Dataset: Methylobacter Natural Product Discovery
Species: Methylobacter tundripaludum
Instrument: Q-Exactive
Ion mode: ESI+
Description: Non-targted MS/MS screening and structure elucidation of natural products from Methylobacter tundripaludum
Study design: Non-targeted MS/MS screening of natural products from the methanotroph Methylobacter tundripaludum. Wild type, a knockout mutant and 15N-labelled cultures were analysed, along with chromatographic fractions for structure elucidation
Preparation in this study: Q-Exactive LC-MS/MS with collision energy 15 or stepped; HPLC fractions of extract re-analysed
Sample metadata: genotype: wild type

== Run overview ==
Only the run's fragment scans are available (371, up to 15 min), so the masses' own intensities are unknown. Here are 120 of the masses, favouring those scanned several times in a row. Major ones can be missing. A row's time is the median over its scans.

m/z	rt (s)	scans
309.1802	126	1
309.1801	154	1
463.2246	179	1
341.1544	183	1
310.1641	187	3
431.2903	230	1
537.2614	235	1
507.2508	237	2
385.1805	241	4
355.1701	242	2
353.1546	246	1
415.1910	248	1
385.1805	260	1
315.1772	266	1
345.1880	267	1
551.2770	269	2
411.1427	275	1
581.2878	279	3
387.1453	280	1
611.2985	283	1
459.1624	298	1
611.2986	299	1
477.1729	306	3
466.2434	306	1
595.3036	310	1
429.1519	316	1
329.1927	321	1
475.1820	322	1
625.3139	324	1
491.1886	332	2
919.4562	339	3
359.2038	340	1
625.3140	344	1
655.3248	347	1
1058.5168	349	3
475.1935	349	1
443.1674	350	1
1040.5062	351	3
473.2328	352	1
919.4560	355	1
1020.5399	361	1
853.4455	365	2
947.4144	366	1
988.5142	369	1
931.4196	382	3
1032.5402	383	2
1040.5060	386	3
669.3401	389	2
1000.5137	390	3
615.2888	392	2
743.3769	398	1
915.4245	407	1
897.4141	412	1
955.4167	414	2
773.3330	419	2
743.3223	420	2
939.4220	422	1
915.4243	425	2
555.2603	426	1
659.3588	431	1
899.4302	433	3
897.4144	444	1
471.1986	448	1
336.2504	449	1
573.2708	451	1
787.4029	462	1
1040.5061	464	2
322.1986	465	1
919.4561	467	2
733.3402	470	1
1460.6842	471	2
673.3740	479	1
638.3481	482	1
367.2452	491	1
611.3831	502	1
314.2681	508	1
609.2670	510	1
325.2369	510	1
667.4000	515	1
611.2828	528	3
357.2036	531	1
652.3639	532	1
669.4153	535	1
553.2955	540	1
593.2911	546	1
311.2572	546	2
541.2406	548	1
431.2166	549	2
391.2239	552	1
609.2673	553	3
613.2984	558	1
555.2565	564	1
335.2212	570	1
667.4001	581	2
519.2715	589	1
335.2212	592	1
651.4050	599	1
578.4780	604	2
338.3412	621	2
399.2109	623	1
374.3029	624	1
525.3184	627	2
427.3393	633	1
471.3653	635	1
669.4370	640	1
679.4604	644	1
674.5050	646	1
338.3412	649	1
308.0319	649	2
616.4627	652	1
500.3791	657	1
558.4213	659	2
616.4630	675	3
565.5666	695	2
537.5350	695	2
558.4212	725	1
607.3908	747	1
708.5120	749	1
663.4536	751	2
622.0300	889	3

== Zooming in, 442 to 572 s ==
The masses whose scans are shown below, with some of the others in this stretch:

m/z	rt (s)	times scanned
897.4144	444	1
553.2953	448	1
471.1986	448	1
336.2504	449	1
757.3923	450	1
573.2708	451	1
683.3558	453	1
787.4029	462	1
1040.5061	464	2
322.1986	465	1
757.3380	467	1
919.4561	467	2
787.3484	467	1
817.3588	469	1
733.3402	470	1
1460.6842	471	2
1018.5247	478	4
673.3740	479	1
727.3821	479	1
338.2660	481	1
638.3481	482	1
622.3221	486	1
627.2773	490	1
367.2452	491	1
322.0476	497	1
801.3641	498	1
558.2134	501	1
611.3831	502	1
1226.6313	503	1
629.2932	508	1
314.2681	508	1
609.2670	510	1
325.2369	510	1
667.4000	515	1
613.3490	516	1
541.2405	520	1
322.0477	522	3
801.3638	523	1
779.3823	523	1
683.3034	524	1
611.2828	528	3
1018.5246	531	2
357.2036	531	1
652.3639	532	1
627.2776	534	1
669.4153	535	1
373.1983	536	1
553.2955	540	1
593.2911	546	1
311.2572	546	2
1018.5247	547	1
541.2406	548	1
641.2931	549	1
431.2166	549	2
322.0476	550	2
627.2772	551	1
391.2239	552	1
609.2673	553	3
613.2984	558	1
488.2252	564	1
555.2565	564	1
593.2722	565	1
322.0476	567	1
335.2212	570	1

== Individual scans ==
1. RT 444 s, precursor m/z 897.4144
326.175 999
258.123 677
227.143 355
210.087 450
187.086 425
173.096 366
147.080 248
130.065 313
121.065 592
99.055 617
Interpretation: C46H57N8O11+; most likely C46H56N8O11 as [M+H]+. No structure assigned.
Peaks:
326.175: C20H24NO3+
258.123: C14H16N3O2+
227.143: C16H19O+
210.087: C9H12N3O3+
187.086: C11H11N2O+
173.096: C12H13O+
147.080: C10H11O+
130.065: C9H8N+
121.065: C8H9O+
99.055: C4H7N2O+

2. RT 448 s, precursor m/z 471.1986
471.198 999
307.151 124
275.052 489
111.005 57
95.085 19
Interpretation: C24H32NaO8+; most likely C24H32O8 as [M+Na]+. No structure assigned.
Peaks:
471.198: precursor
307.151: C15H24NaO5+
275.052: C12H12NaO6+
111.005: C3H4NaO3+

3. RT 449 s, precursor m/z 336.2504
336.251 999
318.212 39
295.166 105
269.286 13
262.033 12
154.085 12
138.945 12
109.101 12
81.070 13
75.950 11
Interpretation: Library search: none. No confident formula. By mass alone: 109.101 C8H13+, 81.070 C6H9+.

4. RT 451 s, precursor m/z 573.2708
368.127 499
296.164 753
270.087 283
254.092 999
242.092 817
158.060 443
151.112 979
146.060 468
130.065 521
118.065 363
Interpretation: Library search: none. No confident formula. By mass alone: 151.112 C10H15O+, 130.065 C9H8N+, 118.065 C8H8N+. Commonly read as 130.065 (indole methylene), though other structures fit.

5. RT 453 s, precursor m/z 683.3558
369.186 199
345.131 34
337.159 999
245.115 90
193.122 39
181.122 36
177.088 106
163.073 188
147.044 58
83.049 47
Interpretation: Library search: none. Tentative formulas, best first: C40H52NaO8+, score 0.08.

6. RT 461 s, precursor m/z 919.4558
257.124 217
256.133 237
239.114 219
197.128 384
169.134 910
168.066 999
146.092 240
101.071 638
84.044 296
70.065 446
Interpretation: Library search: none. No confident formula. By mass alone: 146.092 C5H12N3O2+, 101.071 C4H9N2O+, 84.044 C4H6NO+, 70.065 C4H8N+. Commonly read as 84.044 (glutamate or glutamine fragment), 70.065 (proline immonium), though other structures fit.

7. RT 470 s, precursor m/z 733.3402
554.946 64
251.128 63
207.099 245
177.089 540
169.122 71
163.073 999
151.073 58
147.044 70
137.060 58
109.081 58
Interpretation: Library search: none. Tentative formulas, best first: C36H54NaO14+, score 0.12. By mass alone: 169.122 C10H17O2+.

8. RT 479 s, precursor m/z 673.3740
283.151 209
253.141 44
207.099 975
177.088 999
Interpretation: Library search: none. Tentative formulas, best first: C32H58NaO13+, score 0.21.

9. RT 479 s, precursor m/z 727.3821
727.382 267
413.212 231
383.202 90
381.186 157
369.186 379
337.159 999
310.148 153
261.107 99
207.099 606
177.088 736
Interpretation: Ion formula probably C27H52N12NaO10+.
Chance of each structure for C27H52N12O10 [M+Na]+:
COCN(COC)c1nc(N(COC)COC)nc(N(COC)CN(COC)c2nc(N(COC)COC)nc(N(COC)COC)n2)n1: 0.46
something else: 0.54

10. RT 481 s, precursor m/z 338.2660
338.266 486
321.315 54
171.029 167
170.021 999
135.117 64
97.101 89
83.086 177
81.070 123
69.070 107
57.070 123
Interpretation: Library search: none. No confident formula. By mass alone: 135.117 C10H15+, 97.101 C7H13+, 83.086 C6H11+, 81.070 C6H9+, 69.070 C5H9+, 57.070 C4H9+.

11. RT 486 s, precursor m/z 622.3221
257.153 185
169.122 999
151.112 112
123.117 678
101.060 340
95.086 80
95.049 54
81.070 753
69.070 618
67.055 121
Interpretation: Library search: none. Tentative formulas, best first: C32H48NO11+, score 0.65. If right, neutral C32H44O11, [M+NH4]+. Assuming C32H48NO11+: fragments: 257.153 C17H21O2+, 169.122 C10H17O2+, 151.112 C10H15O+, 123.117 C9H15+, 101.060 C5H9O2+, 95.086 C7H11+, 95.049 C6H7O+, 81.070 C6H9+, 69.070 C5H9+, 67.055 C5H7+.

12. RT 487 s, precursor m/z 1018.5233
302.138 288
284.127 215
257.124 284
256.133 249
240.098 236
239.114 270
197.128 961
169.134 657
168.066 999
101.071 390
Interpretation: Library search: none. No confident formula. By mass alone: 101.071 C4H9N2O+.

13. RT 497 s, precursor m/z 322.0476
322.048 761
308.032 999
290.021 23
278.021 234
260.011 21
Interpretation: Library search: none. Tentative formulas, best first: C14H13NO6P+, score 0.13.

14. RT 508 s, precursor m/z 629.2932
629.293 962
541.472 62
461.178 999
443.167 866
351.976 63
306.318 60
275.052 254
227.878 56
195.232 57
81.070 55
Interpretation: C32H46NaO11+; most likely C32H46O11 as [M+Na]+. No structure assigned.
Peaks:
629.293: precursor
461.178: C22H30NaO9+
443.167: C22H28NaO8+
275.052: C12H12NaO6+
81.070: C6H9+

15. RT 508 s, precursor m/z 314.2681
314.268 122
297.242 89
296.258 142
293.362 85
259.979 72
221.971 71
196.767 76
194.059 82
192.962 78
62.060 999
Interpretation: C18H36NO3+; most likely C18H35NO3 as [M+H]+. No structure assigned.
Peaks:
314.268: precursor
297.242: C18H33O3+
296.258: C18H34NO2+
62.060: C2H8NO+

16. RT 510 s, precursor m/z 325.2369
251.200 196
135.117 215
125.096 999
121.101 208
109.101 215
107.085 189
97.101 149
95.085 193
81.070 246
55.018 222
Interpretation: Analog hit: FA 18:2;O | [M+H]+ | delta +27.9949 | +CO. (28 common, 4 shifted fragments) Formula C19H32O4, [M+H]+. Treat the relationship as a lead only.
Peaks:
135.117: C10H15+
125.096: C8H13O+
121.101: C9H13+
109.101: C8H13+
107.085: C8H11+
97.101: C7H13+
95.085: C7H11+
81.070: C6H9+
55.018: C3H3O+

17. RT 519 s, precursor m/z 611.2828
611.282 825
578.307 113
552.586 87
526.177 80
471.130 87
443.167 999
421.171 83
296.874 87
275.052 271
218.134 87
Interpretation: Ion formula probably C32H44NaO10+.
Peaks:
611.282: precursor
443.167: C22H28NaO8+
275.052: C12H12NaO6+

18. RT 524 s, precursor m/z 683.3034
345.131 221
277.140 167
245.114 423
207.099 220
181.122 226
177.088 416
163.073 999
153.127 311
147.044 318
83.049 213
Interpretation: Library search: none. Tentative formulas, best first: C35H48NaO12+, score 0.24. By mass alone: 153.127 C10H17O+, 83.049 C5H7O+.

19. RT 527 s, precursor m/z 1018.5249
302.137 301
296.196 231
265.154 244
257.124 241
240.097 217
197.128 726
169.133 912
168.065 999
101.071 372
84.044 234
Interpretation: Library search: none. No confident formula. By mass alone: 101.071 C4H9N2O+, 84.044 C4H6NO+. Commonly read as 84.044 (glutamate or glutamine fragment), though other structures fit.

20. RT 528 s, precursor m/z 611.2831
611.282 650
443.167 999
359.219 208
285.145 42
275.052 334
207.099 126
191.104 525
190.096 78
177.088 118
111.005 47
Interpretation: Ion formula probably C32H44NaO10+.
Peaks:
611.282: precursor
443.167: C22H28NaO8+
359.219: C20H32NaO4+
285.145: C16H22NaO3+
275.052: C12H12NaO6+
207.099: C10H16NaO3+
191.104: C10H16NaO2+
177.088: C9H14NaO2+
111.005: C3H4NaO3+

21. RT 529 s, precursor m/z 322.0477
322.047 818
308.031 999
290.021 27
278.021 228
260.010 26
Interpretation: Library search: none. Tentative formulas, best first: C15H13ClNO5+, score 0.23.

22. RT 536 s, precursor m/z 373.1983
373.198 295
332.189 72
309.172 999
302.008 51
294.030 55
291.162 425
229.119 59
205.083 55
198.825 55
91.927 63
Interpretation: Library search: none. No confident formula.

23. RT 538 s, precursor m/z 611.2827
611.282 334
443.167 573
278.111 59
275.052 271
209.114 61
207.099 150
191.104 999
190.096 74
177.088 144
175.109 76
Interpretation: Ion formula probably C32H44NaO10+.
Peaks:
611.282: precursor
443.167: C22H28NaO8+
275.052: C12H12NaO6+
209.114: C10H18NaO3+
207.099: C10H16NaO3+
191.104: C10H16NaO2+
177.088: C9H14NaO2+
175.109: C10H16NaO+

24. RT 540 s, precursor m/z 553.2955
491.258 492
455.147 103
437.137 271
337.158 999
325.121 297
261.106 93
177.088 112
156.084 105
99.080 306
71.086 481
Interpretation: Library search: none. No confident formula. By mass alone: 71.086 C5H11+.

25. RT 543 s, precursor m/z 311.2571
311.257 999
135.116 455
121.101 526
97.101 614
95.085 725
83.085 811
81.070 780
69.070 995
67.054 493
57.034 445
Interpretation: The ion is C19H35O3+.
Peaks:
311.257: precursor
135.116: C10H15+
121.101: C9H13+
97.101: C7H13+
95.085: C7H11+
83.085: C6H11+
81.070: C6H9+
69.070: C5H9+
67.054: C5H7+
57.034: C3H5O+

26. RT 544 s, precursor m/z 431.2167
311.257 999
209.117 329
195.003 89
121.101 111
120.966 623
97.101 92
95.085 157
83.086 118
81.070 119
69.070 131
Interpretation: C19H37NaO7P+; most likely C19H37O7P as [M+Na]+. No structure assigned. Class: Glycerophospholipids.
Peaks:
311.257: C17H36NaO3+
209.117: C12H17O3+
195.003: C3H9NaO6P+
121.101: C9H13+
97.101: C7H13+
95.085: C7H11+
83.086: C6H11+
81.070: C6H9+
69.070: C5H9+

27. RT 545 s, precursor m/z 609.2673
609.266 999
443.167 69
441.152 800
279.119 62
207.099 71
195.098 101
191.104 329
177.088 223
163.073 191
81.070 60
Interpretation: C32H42NaO10+; most likely C32H42O10 as [M+Na]+. No structure assigned. This scan alone may not settle the call.
Peaks:
609.266: precursor
443.167: C22H28NaO8+
441.152: C22H26NaO8+
279.119: C13H20NaO5+
207.099: C10H16NaO3+
195.098: C9H16NaO3+
191.104: C10H16NaO2+
177.088: C9H14NaO2+
163.073: C8H12NaO2+
81.070: C6H9+
Chance of each structure for C32H42O10 [M+Na]+:
Isoyuanhuadine, C=C(C)C12OC3(C=CC=CCCCCC)OC1C1C4OC4(CO)C(O)C4(O)C(=O)C(C)=CC4C1(O3)C(C)C2OC(C)=O: 0.40
something else: 0.60

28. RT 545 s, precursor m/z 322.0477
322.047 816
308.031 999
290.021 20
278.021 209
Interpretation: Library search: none. Tentative formulas, best first: C15H13ClNO5+, score 0.23.

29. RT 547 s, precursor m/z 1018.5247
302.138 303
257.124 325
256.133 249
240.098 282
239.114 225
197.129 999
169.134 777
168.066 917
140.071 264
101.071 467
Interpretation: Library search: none. No confident formula. By mass alone: 169.134 C9H17N2O+, 168.066 C8H10NO3+, 140.071 C7H10NO2+, 101.071 C4H9N2O+.

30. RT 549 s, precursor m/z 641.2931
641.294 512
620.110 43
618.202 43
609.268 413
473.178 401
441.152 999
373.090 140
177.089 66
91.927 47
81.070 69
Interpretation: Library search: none. No confident formula. Mass differences fit CH4O to 609.268. By mass alone: 81.070 C6H9+.

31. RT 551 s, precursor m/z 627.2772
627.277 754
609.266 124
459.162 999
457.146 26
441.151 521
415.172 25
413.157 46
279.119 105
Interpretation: C32H44NaO11+; most likely C32H44O11 as [M+Na]+. No structure assigned.
Peaks:
627.277: precursor
609.266: C32H42NaO10+
459.162: C22H28NaO9+
441.151: C22H26NaO8+
413.157: C21H26NaO7+
279.119: C13H20NaO5+

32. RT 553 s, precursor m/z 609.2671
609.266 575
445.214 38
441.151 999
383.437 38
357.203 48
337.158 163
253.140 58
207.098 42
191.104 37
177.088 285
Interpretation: C32H42NaO10+; most likely C32H42O10 as [M+Na]+. No structure assigned.
Peaks:
609.266: precursor
441.151: C22H26NaO8+
357.203: C20H30NaO4+
253.140: C12H22NaO4+
207.098: C10H16NaO3+
177.088: C9H14NaO2+
Chance of each structure for C32H42O10 [M+Na]+:
Isoyuanhuadine, C=C(C)C12OC3(C=CC=CCCCCC)OC1C1C4OC4(CO)C(O)C4(O)C(=O)C(C)=CC4C1(O3)C(C)C2OC(C)=O: 0.50
something else: 0.50

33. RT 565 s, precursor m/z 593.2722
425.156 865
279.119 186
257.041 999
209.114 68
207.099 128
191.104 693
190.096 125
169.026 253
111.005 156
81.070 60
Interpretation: C32H42NaO9+; most likely C32H42O9 as [M+Na]+. No structure assigned.
Peaks:
425.156: C22H26NaO7+
279.119: C13H20NaO5+
257.041: C12H10NaO5+
209.114: C10H18NaO3+
207.099: C10H16NaO3+
191.104: C10H16NaO2+
169.026: C9H6NaO2+
111.005: C3H4NaO3+
81.070: C6H9+

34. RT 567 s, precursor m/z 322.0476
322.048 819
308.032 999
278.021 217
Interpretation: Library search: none. Tentative formulas, best first: C14H13NO6P+, score 0.20; C15H13ClNO5+, score 0.10.

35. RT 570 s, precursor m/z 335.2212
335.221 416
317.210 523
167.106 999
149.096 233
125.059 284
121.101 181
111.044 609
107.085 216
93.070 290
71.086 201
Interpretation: The ion is C20H31O4+.
Peaks:
335.221: precursor
317.210: C20H29O3+
167.106: C10H15O2+
149.096: C10H13O+
125.059: C7H9O2+
121.101: C9H13+
111.044: C6H7O2+
107.085: C8H11+
93.070: C7H9+
71.086: C5H11+

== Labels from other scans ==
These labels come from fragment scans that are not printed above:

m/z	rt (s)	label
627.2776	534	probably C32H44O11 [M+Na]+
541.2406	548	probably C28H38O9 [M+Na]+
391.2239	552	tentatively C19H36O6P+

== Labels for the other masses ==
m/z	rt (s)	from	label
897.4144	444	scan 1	probably C46H56N8O11 [M+H]+
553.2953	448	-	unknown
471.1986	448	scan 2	probably C24H32O8 [M+Na]+
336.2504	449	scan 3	unknown
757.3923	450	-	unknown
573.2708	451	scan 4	unknown
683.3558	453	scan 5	unknown
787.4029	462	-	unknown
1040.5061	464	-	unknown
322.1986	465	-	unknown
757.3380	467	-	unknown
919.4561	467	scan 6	unknown
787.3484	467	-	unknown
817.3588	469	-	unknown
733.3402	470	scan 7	unknown
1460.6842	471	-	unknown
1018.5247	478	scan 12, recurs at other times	unknown (perhaps background, or a peak's tail)
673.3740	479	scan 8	unknown
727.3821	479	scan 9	tentatively C27H52N12NaO10+
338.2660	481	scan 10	unknown
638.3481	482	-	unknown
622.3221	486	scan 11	unknown
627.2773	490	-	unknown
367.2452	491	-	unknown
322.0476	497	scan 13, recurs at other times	unknown (perhaps background, or a peak's tail)
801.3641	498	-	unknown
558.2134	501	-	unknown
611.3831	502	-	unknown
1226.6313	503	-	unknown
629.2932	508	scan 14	probably C32H46O11 [M+Na]+
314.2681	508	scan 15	probably C18H35NO3 [M+H]+
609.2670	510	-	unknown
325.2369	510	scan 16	probably C19H32O4 [M+H]+
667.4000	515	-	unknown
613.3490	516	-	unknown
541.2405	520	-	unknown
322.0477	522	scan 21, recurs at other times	unknown (perhaps background, or a peak's tail)
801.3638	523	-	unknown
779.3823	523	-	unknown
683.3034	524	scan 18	unknown
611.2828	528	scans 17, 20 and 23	tentatively C32H44NaO10+
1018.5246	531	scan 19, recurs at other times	unknown (perhaps background, or a peak's tail)
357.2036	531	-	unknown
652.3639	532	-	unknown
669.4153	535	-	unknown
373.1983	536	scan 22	unknown
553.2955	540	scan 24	unknown
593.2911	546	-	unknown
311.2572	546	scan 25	C19H35O3+
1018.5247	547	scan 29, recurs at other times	unknown (perhaps background, or a peak's tail)
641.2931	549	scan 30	unknown
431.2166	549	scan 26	probably C19H37O7P [M+Na]+
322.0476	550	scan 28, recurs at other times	unknown (perhaps background, or a peak's tail)
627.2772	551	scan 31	probably C32H44O11 [M+Na]+
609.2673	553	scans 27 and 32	probably C32H42O10 [M+Na]+
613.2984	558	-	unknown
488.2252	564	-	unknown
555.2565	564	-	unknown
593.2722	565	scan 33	probably C32H42O9 [M+Na]+
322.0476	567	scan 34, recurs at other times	unknown (perhaps background, or a peak's tail)
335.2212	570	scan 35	C20H31O4+